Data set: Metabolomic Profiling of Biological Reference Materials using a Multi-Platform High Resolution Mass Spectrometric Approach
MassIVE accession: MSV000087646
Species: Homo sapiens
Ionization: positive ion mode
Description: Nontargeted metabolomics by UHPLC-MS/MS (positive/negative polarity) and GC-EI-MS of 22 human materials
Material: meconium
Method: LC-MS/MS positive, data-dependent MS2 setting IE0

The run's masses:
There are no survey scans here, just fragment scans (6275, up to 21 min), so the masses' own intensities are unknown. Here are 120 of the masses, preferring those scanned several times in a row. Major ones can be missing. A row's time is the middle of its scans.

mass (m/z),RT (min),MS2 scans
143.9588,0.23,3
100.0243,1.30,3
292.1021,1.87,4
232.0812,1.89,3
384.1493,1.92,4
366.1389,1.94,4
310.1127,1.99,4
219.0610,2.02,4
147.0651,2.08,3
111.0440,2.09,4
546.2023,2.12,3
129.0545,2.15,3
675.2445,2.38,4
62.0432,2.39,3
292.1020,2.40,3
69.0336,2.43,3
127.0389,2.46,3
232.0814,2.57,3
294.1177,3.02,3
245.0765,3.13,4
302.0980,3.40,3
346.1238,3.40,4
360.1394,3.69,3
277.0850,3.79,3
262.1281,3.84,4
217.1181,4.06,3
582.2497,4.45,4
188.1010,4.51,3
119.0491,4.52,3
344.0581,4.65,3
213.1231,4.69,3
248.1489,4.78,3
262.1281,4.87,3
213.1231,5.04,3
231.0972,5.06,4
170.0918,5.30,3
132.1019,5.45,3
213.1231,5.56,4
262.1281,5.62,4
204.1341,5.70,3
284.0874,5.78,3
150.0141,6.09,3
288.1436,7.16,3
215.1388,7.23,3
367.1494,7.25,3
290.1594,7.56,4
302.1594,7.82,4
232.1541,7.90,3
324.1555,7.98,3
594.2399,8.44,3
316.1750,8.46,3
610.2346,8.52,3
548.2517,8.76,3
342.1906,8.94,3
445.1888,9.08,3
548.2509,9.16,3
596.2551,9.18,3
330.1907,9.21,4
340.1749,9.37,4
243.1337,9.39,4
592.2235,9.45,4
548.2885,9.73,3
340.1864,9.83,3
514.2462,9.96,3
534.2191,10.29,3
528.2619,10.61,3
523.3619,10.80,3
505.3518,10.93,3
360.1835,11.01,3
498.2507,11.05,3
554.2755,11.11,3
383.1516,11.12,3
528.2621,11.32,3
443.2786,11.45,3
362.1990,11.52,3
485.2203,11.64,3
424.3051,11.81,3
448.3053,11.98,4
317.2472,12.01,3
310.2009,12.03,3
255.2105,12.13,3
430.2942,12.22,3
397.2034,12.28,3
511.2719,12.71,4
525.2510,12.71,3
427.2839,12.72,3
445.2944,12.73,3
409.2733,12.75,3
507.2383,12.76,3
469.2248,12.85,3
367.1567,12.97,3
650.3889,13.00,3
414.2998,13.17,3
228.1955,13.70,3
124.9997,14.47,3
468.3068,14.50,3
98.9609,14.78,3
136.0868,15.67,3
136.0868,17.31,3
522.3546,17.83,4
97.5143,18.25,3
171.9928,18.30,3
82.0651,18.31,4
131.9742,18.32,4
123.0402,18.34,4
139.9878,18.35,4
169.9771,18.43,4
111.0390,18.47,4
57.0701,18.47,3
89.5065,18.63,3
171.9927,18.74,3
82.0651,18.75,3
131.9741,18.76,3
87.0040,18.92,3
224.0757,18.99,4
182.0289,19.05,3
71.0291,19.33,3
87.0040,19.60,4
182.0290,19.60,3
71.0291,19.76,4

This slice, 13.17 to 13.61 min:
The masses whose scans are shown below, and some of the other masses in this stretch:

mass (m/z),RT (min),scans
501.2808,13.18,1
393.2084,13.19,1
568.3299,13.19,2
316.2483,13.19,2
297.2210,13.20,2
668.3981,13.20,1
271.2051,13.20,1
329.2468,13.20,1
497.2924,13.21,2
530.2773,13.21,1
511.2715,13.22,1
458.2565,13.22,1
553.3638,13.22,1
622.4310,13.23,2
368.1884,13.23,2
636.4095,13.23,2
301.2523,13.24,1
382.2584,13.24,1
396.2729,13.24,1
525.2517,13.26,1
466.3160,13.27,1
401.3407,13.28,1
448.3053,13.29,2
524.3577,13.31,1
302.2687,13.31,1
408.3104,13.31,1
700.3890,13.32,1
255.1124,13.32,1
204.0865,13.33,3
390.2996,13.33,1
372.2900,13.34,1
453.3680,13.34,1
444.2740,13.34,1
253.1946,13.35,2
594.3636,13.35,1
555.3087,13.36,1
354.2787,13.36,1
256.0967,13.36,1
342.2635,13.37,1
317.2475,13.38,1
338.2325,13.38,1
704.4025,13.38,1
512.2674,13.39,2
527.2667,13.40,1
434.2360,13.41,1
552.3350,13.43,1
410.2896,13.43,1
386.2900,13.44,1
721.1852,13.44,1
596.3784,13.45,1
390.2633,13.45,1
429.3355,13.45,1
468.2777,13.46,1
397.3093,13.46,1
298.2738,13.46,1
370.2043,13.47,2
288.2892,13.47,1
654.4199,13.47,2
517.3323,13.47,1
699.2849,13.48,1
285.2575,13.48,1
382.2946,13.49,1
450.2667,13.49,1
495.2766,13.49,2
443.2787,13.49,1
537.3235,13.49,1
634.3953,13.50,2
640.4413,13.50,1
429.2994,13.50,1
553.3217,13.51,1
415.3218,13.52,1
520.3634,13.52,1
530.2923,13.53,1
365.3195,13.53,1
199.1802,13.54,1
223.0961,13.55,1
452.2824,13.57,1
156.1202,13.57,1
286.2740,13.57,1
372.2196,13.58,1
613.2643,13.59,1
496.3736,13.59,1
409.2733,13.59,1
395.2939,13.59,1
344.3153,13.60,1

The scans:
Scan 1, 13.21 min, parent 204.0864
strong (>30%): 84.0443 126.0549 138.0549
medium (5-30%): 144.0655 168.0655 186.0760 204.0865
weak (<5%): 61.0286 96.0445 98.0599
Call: Ion formula C8H14NO5+; adduct and structure open. Estimated probability 1.00. Class: Organooxygen compounds.
Peaks: 61.0286 = C2H5O2+ | 84.0443 = C4H6NO+ | 126.0549 = C6H8NO2+ (loss of C2H6O3) | 138.0549 = C7H8NO2+ | 144.0655 = C6H10NO3+ (loss of C2H4O2) | 168.0655 = C8H10NO3+ (loss of 2 H2O) | 186.0760 = C8H12NO4+ (loss of H2O) | 204.0865 = C8H14NO5+ (precursor)

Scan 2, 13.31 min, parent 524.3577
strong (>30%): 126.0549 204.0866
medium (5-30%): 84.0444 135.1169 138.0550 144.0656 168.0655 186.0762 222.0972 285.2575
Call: Ion formula C29H50NO7+; adduct and structure open. Estimated probability 0.98.
Peaks: 84.0444 = C4H6NO+ | 126.0549 = C6H8NO2+ | 135.1169 = C10H15+ | 138.0550 = C7H8NO2+ | 144.0656 = C6H10NO3+ | 168.0655 = C8H10NO3+ | 186.0762 = C8H12NO4+ | 204.0866 = C8H14NO5+ | 222.0972 = C8H16NO6+ | 285.2575 = C21H33+

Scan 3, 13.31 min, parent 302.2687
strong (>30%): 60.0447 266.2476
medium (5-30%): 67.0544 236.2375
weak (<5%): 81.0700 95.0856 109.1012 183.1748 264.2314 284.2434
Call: C17H36NO3+; most likely C17H35NO3 as [M+H]+. No structure assigned. Estimated probability 0.97.
Peaks: 60.0447 = C2H6NO+ | 67.0544 = C5H7+ | 236.2375 = C16H30N+ | 266.2476 = C17H32NO+ (loss of 2 H2O)
Structure candidates for C17H35NO3 [M+H]+, most likely first: 0.08 2-dodecyl-5-(hydroxymethyl)pyrrolidine-3,4-diol, CCCCCCCCCCCCC1NC(CO)C(O)C1O | 0.07 CCC(O)CCCCCCCCC1CCC(O)C(CO)N1 (in silico) | 0.04 2-(hydroxymethyl)-6-undecylpiperidine-3,4-diol, CCCCCCCCCCCC1CC(O)C(O)C(CO)N1 | 0.81 not listed

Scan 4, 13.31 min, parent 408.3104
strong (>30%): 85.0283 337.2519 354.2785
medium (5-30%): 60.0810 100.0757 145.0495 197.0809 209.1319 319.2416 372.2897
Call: Ion formula probably C24H42NO4+. Estimated probability 0.56.
Peaks: 60.0810 = C3H10N+ | 85.0283 = C4H5O2+ | 100.0757 = C5H10NO+ | 145.0495 = C6H9O4+ | 197.0809 = C10H13O4+ | 209.1319 = C16H17+ | 319.2416 = C24H31+ | 337.2519 = C24H33O+ | 354.2785 = C24H36NO+ (loss of 3 H2O) | 372.2897 = C24H38NO2+ (loss of 2 H2O)

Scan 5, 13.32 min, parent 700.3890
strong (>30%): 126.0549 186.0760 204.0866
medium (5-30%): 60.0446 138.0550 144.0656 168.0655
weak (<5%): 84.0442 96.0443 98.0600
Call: Ion formula probably C35H58NO13+. Estimated probability 0.66.
Peaks: 60.0446 = C2H6NO+ | 126.0549 = C6H8NO2+ | 138.0550 = C7H8NO2+ | 144.0656 = C6H10NO3+ | 168.0655 = C8H10NO3+ | 186.0760 = C8H12NO4+ | 204.0866 = C8H14NO5+

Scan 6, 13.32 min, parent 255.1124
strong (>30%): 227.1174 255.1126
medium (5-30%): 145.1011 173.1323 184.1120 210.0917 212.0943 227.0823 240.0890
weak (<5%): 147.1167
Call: C15H15N2O2+; most likely C15H14N2O2 as [M+H]+. No structure assigned. Estimated probability 0.88.
Peaks: 145.1011 = C11H13+ | 184.1120 = C13H14N+ (loss of C2HNO2) | 210.0917 = C14H12NO+ (loss of CH3NO) | 212.0943 = C13H12N2O+• | 227.0823 = C13H11N2O2+ (loss of C2H4) | 227.1174 = C14H15N2O+ (loss of CO) | 240.0890 = C14H12N2O2+• | 255.1126 = C15H15N2O2+ (precursor)

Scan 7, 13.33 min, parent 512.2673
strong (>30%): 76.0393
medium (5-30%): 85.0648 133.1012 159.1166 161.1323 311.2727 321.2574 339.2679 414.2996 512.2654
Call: C26H42NO7S+; most likely C26H41NO7S as [M+H]+. No structure assigned. Estimated probability 0.72. Class: Steroids and steroid derivatives.
Peaks: 76.0393 = C2H6NO2+ | 85.0648 = C5H9O+ | 133.1012 = C10H13+ | 159.1166 = C12H15+ | 161.1323 = C12H17+ | 311.2727 = C23H35+ | 321.2574 = C24H33+ | 339.2679 = C24H35O+ | 414.2996 = C26H40NO3+ (loss of H2O4S) | 512.2654 = C26H42NO7S+ (precursor)
Structure candidates, most likely first: 0.27 CC(CCC(=O)NCC(=O)O)C1CCC2C3CC=C4CC(OS(=O)(=O)O)CCC4(C)C3CCC12C as [M+H]+ | 0.05 CC(CCC(=O)NCC(=O)O)C1CCC2C3C(O)CC4CC(OS(=O)(=O)O)CCC4(C)C3CCC12C as [M+H-H2O]+ | 0.68 not listed

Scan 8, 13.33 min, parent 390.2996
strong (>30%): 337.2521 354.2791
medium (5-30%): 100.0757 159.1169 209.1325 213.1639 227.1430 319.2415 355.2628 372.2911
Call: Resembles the [M+H-H2O]+ spectrum of glycocholic acid (CC(CCC(=O)NCC(=O)O)C1CCC2C3C(O)CC4CC(O)CCC4(C)C3CC(O)C12C, m/z 448.3057); the precursor differs by -C2H2O2. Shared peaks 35, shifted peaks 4. Ion formula C24H40NO3+. Treat the relationship as a lead only.
Peaks: 100.0757 = C5H10NO+ | 159.1169 = C12H15+ | 209.1325 = C16H17+ | 213.1639 = C16H21+ | 319.2415 = C24H31+ | 337.2521 = C24H33O+ (loss of 2 H2O + NH3) | 354.2791 = C24H36NO+ (loss of 2 H2O) | 355.2628 = C24H35O2+ (loss of H2O + NH3) | 372.2911 = C24H38NO2+ (loss of H2O)

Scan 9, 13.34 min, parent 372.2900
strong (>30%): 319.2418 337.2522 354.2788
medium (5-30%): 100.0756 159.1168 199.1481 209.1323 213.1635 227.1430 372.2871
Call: Ion formula C24H38NO2+; adduct and structure open. Estimated probability 1.00. Class: Steroids and steroid derivatives.
Peaks: 100.0756 = C5H10NO+ | 159.1168 = C12H15+ | 199.1481 = C15H19+ | 213.1635 = C16H21+ | 227.1430 = C16H19O+ | 319.2418 = C24H31+ (loss of 2 H2O + NH3) | 337.2522 = C24H33O+ (loss of H2O + NH3) | 354.2788 = C24H36NO+ (loss of H2O) | 372.2871 = C24H38NO2+ (precursor)

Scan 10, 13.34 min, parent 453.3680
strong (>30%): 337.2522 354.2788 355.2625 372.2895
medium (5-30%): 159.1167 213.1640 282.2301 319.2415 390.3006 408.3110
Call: Ion formula C26H49N2O4+; adduct and structure open. Estimated probability 0.94. Class: Steroids and steroid derivatives.
Peaks: 159.1167 = C12H15+ | 213.1640 = C16H21+ | 354.2788 = C24H36NO+ | 372.2895 = C24H38NO2+ | 390.3006 = C24H40NO3+ | 408.3110 = C24H42NO4+ (loss of C2H7N)

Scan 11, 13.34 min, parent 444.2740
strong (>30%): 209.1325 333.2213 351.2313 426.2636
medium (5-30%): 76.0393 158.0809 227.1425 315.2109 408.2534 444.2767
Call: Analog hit: glycocholic acid | CC(CCC(=O)NCC(=O)O)C1CCC2C3C(O)CC4CC(O)CCC4(C)C3CC(O)C12C | [M+H-2H2O]+ | delta +13.9793 | +O -H2. (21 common, 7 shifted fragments) Ion formula C26H38NO5+. The scaffold is a hypothesis.
Peaks: 76.0393 = C2H6NO2+ | 158.0809 = C7H12NO3+ | 209.1325 = C16H17+ | 227.1425 = C16H19O+ | 333.2213 = C24H29O+ | 351.2313 = C24H31O2+ (loss of C2H7NO3) | 426.2636 = C26H36NO4+ (loss of H2O) | 444.2767 = C26H38NO5+ (precursor)

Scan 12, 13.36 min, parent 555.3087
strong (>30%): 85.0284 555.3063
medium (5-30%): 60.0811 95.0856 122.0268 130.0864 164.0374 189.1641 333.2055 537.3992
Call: By mass alone: 130.0864 C6H12NO2+, 95.0856 C7H11+, 85.0284 C4H5O2+, 60.0811 C3H10N+. Ranked ion formulas (unconfirmed): C28H47N2O7S+, score 0.12.

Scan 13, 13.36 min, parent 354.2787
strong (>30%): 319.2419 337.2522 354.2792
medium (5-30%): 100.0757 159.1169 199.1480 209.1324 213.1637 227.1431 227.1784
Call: Ion formula C24H36NO+; adduct and structure open. Estimated probability 0.92. Class: Steroids and steroid derivatives.
Peaks: 100.0757 = C5H10NO+ | 159.1169 = C12H15+ | 199.1480 = C15H19+ | 209.1324 = C16H17+ | 213.1637 = C16H21+ | 227.1431 = C16H19O+ | 227.1784 = C17H23+ | 319.2419 = C24H31+ (loss of H2O + NH3) | 337.2522 = C24H33O+ (loss of NH3) | 354.2792 = C24H36NO+ (precursor)

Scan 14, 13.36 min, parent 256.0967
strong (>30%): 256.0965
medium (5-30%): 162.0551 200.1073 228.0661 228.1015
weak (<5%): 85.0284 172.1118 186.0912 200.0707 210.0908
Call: Ion formula C15H14NO3+; adduct and structure open. Estimated probability 0.99.
Peaks: 85.0284 = C4H5O2+ | 162.0551 = C9H8NO2+ (loss of C6H6O) | 172.1118 = C12H14N+ (loss of C3O3) | 186.0912 = C12H12NO+ (loss of C3H2O2) | 200.0707 = C12H10NO2+ (loss of C3H4O) | 200.1073 = C13H14NO+ (loss of C2O2) | 210.0908 = C14H12NO+ (loss of CH2O2) | 228.0661 = C13H10NO3+ (loss of C2H4) | 228.1015 = C14H14NO2+ (loss of CO) | 256.0965 = C15H14NO3+ (precursor)

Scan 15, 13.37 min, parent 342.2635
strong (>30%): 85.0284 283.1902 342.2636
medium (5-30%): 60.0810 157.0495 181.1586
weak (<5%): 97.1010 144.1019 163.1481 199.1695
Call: Fragments are those of a acylcarnitine. Mass fits CAR 12:1, C19H35NO4, as [M+H]+.
Peaks: 60.0810 = C3H10N+ | 85.0284 = C4H5O2+ | 157.0495 = C7H9O4+ | 181.1586 = C12H21O+ | 199.1695 = C12H23O2+ | 283.1902 = C16H27O4+ (loss of C3H9N) | 342.2636 = C19H36NO4+ (precursor)

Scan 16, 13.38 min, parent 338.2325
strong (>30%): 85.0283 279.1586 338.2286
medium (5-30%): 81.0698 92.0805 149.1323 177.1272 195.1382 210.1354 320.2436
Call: Precursor loses C3H9N to 279.1586. Ranked ion formulas (unconfirmed): C19H32NO4+, score 0.79. Assuming C19H32NO4+: peaks explained: 279.1586 C16H23O4+, 195.1382 C12H19O2+, 177.1272 C12H17O+, 149.1323 C11H17+, 85.0283 C4H5O2+, 81.0698 C6H9+.

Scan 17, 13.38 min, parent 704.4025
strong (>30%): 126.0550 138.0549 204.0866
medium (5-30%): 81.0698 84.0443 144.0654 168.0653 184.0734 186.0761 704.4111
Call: By mass alone: 168.0653 C8H10NO3+, 144.0654 C6H10NO3+, 138.0549 C7H8NO2+, 126.0550 C6H8NO2+, 84.0443 C4H6NO+, 81.0698 C6H9+. Ranked ion formulas (unconfirmed): C35H62NO11S+, score 0.13.

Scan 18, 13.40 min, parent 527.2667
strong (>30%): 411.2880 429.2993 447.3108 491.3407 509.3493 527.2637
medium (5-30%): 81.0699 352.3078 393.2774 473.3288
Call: Precursor loses SO3 to 447.3108. By mass alone: 81.0699 C6H9+.

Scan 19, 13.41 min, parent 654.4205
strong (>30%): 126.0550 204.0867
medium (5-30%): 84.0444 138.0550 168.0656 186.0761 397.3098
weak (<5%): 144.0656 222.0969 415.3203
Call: C35H60NO10+; most likely C35H59NO10 as [M+H]+. No structure assigned. Estimated probability 0.73.
Peaks: 84.0444 = C4H6NO+ | 126.0550 = C6H8NO2+ | 138.0550 = C7H8NO2+ | 168.0656 = C8H10NO3+ | 186.0761 = C8H12NO4+ | 204.0867 = C8H14NO5+ | 397.3098 = C27H41O2+

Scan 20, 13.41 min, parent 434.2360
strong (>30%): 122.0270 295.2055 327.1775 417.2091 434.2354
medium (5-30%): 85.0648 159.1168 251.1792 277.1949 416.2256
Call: Ion formula C24H36NO4S+; adduct and structure open. Estimated probability 0.93.
Peaks: 85.0648 = C5H9O+ | 122.0270 = C3H8NO2S+ | 159.1168 = C12H15+ | 251.1792 = C19H23+ | 277.1949 = C21H25+ | 295.2055 = C21H27O+ | 327.1775 = C21H27OS+ | 416.2256 = C24H34NO3S+ (loss of H2O) | 417.2091 = C24H33O4S+ (loss of NH3) | 434.2354 = C24H36NO4S+ (precursor)

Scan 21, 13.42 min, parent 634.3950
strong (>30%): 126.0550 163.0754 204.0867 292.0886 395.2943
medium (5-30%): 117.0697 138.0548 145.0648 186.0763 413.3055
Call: Ranked ion formulas (unconfirmed): C35H56NO9+, score 0.59. Assuming C35H56NO9+: assigned ions: 413.3055 C27H41O3+, 395.2943 C27H39O2+, 204.0867 C8H14NO5+, 186.0763 C8H12NO4+, 163.0754 C10H11O2+, 145.0648 C10H9O+, 117.0697 C9H9+.

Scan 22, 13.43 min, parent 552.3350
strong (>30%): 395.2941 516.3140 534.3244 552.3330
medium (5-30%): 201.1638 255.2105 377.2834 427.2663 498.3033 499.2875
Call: Ion formula C30H50NO6S+; adduct and structure open. Estimated probability 0.91.
Peaks: 201.1638 = C15H21+ | 255.2105 = C19H27+ | 377.2834 = C27H37O+ | 395.2941 = C27H39O2+ | 427.2663 = C27H39O2S+ | 498.3033 = C30H44NO3S+ (loss of 3 H2O) | 499.2875 = C30H43O4S+ (loss of 2 H2O + NH3) | 516.3140 = C30H46NO4S+ (loss of 2 H2O) | 534.3244 = C30H48NO5S+ (loss of H2O) | 552.3330 = C30H50NO6S+ (precursor)

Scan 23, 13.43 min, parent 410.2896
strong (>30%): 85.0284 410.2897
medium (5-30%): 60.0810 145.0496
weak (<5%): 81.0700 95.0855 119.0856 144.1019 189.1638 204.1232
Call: Level 3: CAR 16:3;O | C23H39NO5 | [M+H]+.
Peaks: 60.0810 = C3H10N+ | 85.0284 = C4H5O2+ | 144.1019 = C7H14NO2+ | 145.0496 = C6H9O4+ | 189.1638 = C14H21+ | 410.2897 = C23H40NO5+ (precursor)

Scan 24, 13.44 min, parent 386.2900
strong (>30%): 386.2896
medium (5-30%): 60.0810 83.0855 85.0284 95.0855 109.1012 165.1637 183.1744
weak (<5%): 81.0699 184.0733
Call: CAR 14:1;O, C21H39NO5, [M+H]+; acylcarnitine by its class-specific fragments.
Peaks: 60.0810 = C3H10N+ | 81.0699 = C6H9+ | 83.0855 = C6H11+ | 85.0284 = C4H5O2+ | 95.0855 = C7H11+ | 109.1012 = C8H13+ | 165.1637 = C12H21+ | 183.1744 = C12H23O+ | 386.2896 = C21H40NO5+ (precursor)

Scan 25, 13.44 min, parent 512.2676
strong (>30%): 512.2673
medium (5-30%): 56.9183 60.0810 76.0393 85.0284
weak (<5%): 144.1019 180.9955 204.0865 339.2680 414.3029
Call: Ion formula probably C26H42NO7S+. A better scan would help confirm this. Estimated probability 0.69.
Peaks: 60.0810 = C3H10N+ | 76.0393 = C2H6NO2+ | 85.0284 = C4H5O2+ | 144.1019 = C7H14NO2+ | 180.9955 = C8H5O3S+ | 204.0865 = C8H14NO5+ | 339.2680 = C24H35O+ | 512.2673 = C26H42NO7S+ (precursor)
Structure candidates, most likely first: 0.17 CC(CCC(=O)NCC(=O)O)C1CCC2C3CC=C4CC(OS(=O)(=O)O)CCC4(C)C3CCC12C as [M+H]+ | 0.03 CC(CCC(=O)NCC(=O)O)C1CCC2C3C(O)CC4CC(OS(=O)(=O)O)CCC4(C)C3CCC12C as [M+H-H2O]+ | 0.80 not listed

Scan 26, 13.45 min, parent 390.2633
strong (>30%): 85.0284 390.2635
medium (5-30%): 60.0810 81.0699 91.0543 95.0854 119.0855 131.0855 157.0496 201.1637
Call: Ion formula C23H36NO4+; adduct and structure open. Estimated probability 0.99. Class: Fatty Acyls.
Peaks: 60.0810 = C3H10N+ | 81.0699 = C6H9+ | 85.0284 = C4H5O2+ | 91.0543 = C7H7+ | 95.0854 = C7H11+ | 119.0855 = C9H11+ | 131.0855 = C10H11+ | 157.0496 = C7H9O4+ | 201.1637 = C15H21+ | 390.2635 = C23H36NO4+ (precursor)

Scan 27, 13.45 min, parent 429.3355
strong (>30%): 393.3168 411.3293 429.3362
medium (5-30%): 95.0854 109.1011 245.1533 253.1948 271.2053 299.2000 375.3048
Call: Ion formula C28H45O3+; adduct and structure open.

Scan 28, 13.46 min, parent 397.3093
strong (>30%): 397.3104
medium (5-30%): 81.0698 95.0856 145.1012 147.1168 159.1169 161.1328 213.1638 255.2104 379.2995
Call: Formula only (level 4): ion C27H41O2+; adduct uncertain.
Peaks: 81.0698 = C6H9+ | 95.0856 = C7H11+ | 145.1012 = C11H13+ | 147.1168 = C11H15+ | 159.1169 = C12H15+ | 161.1328 = C12H17+ | 213.1638 = C16H21+ | 255.2104 = C19H27+ | 379.2995 = C27H39O+ (loss of H2O) | 397.3104 = C27H41O2+ (precursor)

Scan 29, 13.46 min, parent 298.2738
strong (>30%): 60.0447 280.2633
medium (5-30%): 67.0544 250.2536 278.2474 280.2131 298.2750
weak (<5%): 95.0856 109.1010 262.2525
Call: Ion formula C18H36NO2+; adduct and structure open. Estimated probability 1.00.
Peaks: 60.0447 = C2H6NO+ | 67.0544 = C5H7+ | 95.0856 = C7H11+ | 109.1010 = C8H13+ | 250.2536 = C17H32N+ (loss of CH4O2) | 262.2525 = C18H32N+ (loss of 2 H2O) | 280.2633 = C18H34NO+ (loss of H2O) | 298.2750 = C18H36NO2+ (precursor)

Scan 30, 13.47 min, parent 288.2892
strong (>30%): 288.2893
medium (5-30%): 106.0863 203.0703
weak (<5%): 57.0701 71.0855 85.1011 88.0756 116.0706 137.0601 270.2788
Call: Ion formula C17H38NO2+; adduct and structure open.

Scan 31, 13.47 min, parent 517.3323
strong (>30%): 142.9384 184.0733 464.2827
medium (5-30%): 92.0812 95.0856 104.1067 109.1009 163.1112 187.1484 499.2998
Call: By mass alone: 109.1009 C8H13+, 104.1067 C5H14NO+, 95.0856 C7H11+.

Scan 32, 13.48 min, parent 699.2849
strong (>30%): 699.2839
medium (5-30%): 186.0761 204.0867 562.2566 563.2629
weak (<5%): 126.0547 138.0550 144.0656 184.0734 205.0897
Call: By mass alone: 144.0656 C6H10NO3+, 138.0550 C7H8NO2+, 126.0547 C6H8NO2+.

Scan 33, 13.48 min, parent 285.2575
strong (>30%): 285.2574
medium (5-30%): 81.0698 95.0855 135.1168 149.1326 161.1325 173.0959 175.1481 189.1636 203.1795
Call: Ion formula C21H33+; adduct and structure open. Estimated probability 1.00.
Peaks: 81.0698 = C6H9+ | 95.0855 = C7H11+ | 135.1168 = C10H15+ | 149.1326 = C11H17+ | 161.1325 = C12H17+ | 175.1481 = C13H19+ | 189.1636 = C14H21+ (loss of C7H12) | 203.1795 = C15H23+ (loss of C6H10) | 285.2574 = C21H33+ (precursor)

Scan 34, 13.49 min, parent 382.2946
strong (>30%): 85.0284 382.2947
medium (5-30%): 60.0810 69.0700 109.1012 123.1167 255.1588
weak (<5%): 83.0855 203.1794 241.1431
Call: CAR 15:2, C22H39NO4, [M+H]+; acylcarnitine by its class-specific fragments.
Peaks: 60.0810 = C3H10N+ | 69.0700 = C5H9+ | 83.0855 = C6H11+ | 85.0284 = C4H5O2+ | 109.1012 = C8H13+ | 123.1167 = C9H15+ | 203.1794 = C15H23+ | 241.1431 = C13H21O4+ | 255.1588 = C14H23O4+ | 382.2947 = C22H40NO4+ (precursor)

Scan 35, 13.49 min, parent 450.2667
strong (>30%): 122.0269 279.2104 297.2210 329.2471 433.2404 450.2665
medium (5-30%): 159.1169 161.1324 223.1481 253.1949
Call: Ion formula C25H40NO4S+; adduct and structure open. Estimated probability 0.98. Class: Steroids and steroid derivatives.
Peaks: 122.0269 = C3H8NO2S+ | 159.1169 = C12H15+ | 161.1324 = C12H17+ | 223.1481 = C17H19+ | 253.1949 = C19H25+ | 279.2104 = C21H27+ | 297.2210 = C21H29O+ | 329.2471 = C22H33O2+ | 433.2404 = C25H37O4S+ (loss of NH3) | 450.2665 = C25H40NO4S+ (precursor)

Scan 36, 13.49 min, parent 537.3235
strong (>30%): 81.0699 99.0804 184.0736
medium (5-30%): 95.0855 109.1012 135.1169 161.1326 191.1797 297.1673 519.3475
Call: By mass alone: 161.1326 C12H17+, 135.1169 C10H15+, 109.1012 C8H13+, 99.0804 C6H11O+, 95.0855 C7H11+, 81.0699 C6H9+. Ranked ion formulas (unconfirmed): C30H49O6S+, score 0.39.

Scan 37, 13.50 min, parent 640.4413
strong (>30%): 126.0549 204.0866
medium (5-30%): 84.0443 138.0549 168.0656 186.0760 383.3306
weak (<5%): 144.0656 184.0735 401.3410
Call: C35H62NO9+; most likely C35H61NO9 as [M+H]+. No structure assigned. Estimated probability 0.86. Class: Steroids and steroid derivatives.
Peaks: 84.0443 = C4H6NO+ | 126.0549 = C6H8NO2+ | 138.0549 = C7H8NO2+ | 168.0656 = C8H10NO3+ | 186.0760 = C8H12NO4+ | 204.0866 = C8H14NO5+ | 383.3306 = C27H43O+

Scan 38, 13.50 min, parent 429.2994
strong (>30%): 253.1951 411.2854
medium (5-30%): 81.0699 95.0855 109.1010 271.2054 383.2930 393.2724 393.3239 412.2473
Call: Precursor loses HCl to 393.3239. By mass alone: 109.1010 C8H13+, 95.0855 C7H11+, 81.0699 C6H9+.

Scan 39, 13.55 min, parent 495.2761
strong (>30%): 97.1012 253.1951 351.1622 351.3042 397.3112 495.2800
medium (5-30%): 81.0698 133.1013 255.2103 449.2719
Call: Precursor loses CH2O2 to 449.2719. Ranked ion formulas (unconfirmed): C27H43O6S+, score 0.78. Assuming C27H43O6S+: peaks explained: 449.2719 C26H41O4S+, 397.3112 C27H41O2+, 351.3042 C26H39+, 351.1622 C19H27O4S+, 255.2103 C19H27+, 253.1951 C19H25+, 133.1013 C10H13+, 97.1012 C7H13+, 81.0698 C6H9+.

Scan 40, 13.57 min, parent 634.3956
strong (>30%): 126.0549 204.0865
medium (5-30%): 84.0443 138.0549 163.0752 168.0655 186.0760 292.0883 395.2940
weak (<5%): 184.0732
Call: Ion formula probably C35H56NO9+. Estimated probability 0.54.
Peaks: 84.0443 = C4H6NO+ | 126.0549 = C6H8NO2+ | 138.0549 = C7H8NO2+ | 163.0752 = C10H11O2+ | 168.0655 = C8H10NO3+ | 186.0760 = C8H12NO4+ | 204.0865 = C8H14NO5+ | 292.0883 = C22H12O+• | 395.2940 = C27H39O2+
Structure candidates for C35H55NO9 [M+H]+, most likely first: 0.12 CC(=O)NC1C(OC2CCC3(C)C(CCC4C3CC(=O)C3(C)C4CC4OC5(CCC(C)CO5)C(C)C43)C2)OC(CO)C(O)C1O | 0.06 CC(=O)NC1C(OC2CCC3(C)C(=CCC4C3CCC3(C)C4CC4OC5(CCC(C)CO5)C(C)C43O)C2)OC(CO)C(O)C1O (in silico) | 0.82 not listed

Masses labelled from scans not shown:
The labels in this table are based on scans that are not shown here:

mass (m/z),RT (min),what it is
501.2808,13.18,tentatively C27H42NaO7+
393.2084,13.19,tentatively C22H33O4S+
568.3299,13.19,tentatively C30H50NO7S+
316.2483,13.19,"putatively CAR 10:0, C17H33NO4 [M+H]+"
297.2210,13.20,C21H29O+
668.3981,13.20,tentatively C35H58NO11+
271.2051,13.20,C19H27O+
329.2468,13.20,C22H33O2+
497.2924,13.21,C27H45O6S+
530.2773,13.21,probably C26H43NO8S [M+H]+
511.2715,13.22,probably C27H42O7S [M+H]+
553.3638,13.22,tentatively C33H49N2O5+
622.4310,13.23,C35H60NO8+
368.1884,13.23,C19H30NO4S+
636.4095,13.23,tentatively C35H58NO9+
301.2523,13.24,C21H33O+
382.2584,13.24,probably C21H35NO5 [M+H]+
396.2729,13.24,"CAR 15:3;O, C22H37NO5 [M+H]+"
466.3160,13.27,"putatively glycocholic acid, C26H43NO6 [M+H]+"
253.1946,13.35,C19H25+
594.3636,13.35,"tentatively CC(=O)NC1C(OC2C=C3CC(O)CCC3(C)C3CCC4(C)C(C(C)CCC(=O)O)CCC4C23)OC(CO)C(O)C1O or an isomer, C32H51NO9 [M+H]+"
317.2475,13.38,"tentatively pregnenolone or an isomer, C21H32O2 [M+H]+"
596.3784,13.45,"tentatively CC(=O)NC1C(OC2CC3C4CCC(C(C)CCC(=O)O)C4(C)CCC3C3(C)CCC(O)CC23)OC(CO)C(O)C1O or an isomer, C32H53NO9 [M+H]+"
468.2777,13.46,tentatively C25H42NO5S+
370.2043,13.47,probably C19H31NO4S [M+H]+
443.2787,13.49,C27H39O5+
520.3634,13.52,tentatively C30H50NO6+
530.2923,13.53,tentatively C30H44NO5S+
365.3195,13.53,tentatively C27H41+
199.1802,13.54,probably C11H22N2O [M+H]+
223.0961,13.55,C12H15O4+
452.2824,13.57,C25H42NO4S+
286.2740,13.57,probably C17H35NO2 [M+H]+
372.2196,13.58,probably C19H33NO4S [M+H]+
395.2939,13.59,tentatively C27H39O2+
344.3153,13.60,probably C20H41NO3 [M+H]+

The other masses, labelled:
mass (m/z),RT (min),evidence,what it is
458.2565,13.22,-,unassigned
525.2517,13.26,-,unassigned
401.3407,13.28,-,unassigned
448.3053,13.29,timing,probably [M+H-H2O]+ of the molecule that gives 466.3160 (putatively glycocholic acid)
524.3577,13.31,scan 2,C29H50NO7+
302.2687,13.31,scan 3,probably C17H35NO3 [M+H]+
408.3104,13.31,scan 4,tentatively C24H42NO4+
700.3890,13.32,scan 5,tentatively C35H58NO13+
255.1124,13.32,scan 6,probably C15H14N2O2 [M+H]+
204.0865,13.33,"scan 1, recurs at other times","C8H14NO5+ (perhaps background, or a peak's tail)"
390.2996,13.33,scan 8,C24H40NO3+
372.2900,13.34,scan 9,C24H38NO2+
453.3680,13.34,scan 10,C26H49N2O4+
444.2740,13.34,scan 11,C26H38NO5+
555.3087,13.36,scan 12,unassigned
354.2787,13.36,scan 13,C24H36NO+
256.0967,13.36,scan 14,C15H14NO3+
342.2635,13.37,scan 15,"CAR 12:1, C19H35NO4 [M+H]+"
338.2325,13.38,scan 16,unassigned
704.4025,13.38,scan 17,unassigned
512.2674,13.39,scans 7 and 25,probably C26H41NO7S [M+H]+
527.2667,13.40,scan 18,unassigned
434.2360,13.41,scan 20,C24H36NO4S+
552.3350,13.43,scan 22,C30H50NO6S+
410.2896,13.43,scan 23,"CAR 16:3;O, C23H39NO5 [M+H]+"
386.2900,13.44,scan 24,"CAR 14:1;O, C21H39NO5 [M+H]+"
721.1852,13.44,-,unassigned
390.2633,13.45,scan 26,C23H36NO4+
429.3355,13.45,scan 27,probably C28H45O3+
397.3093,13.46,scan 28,C27H41O2+
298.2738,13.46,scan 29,C18H36NO2+
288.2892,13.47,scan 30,probably C17H38NO2+
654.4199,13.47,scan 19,probably C35H59NO10 [M+H]+
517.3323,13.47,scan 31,unassigned
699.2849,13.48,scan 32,unassigned
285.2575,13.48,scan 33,C21H33+
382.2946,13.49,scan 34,"CAR 15:2, C22H39NO4 [M+H]+"
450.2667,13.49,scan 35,C25H40NO4S+
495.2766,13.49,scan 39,unassigned
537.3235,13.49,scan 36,unassigned
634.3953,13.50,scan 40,tentatively C35H56NO9+
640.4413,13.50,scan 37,probably C35H61NO9 [M+H]+
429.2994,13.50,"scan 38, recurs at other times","unassigned (perhaps background, or a peak's tail)"
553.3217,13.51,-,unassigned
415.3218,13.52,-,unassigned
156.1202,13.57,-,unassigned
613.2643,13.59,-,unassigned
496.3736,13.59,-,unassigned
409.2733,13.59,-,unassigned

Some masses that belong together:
- At 13.27 min, 2 masses probably come from one molecule, putatively glycocholic acid (C26H43NO6): 466.3160 [M+H]+ and 448.3053 [M+H-H2O]+.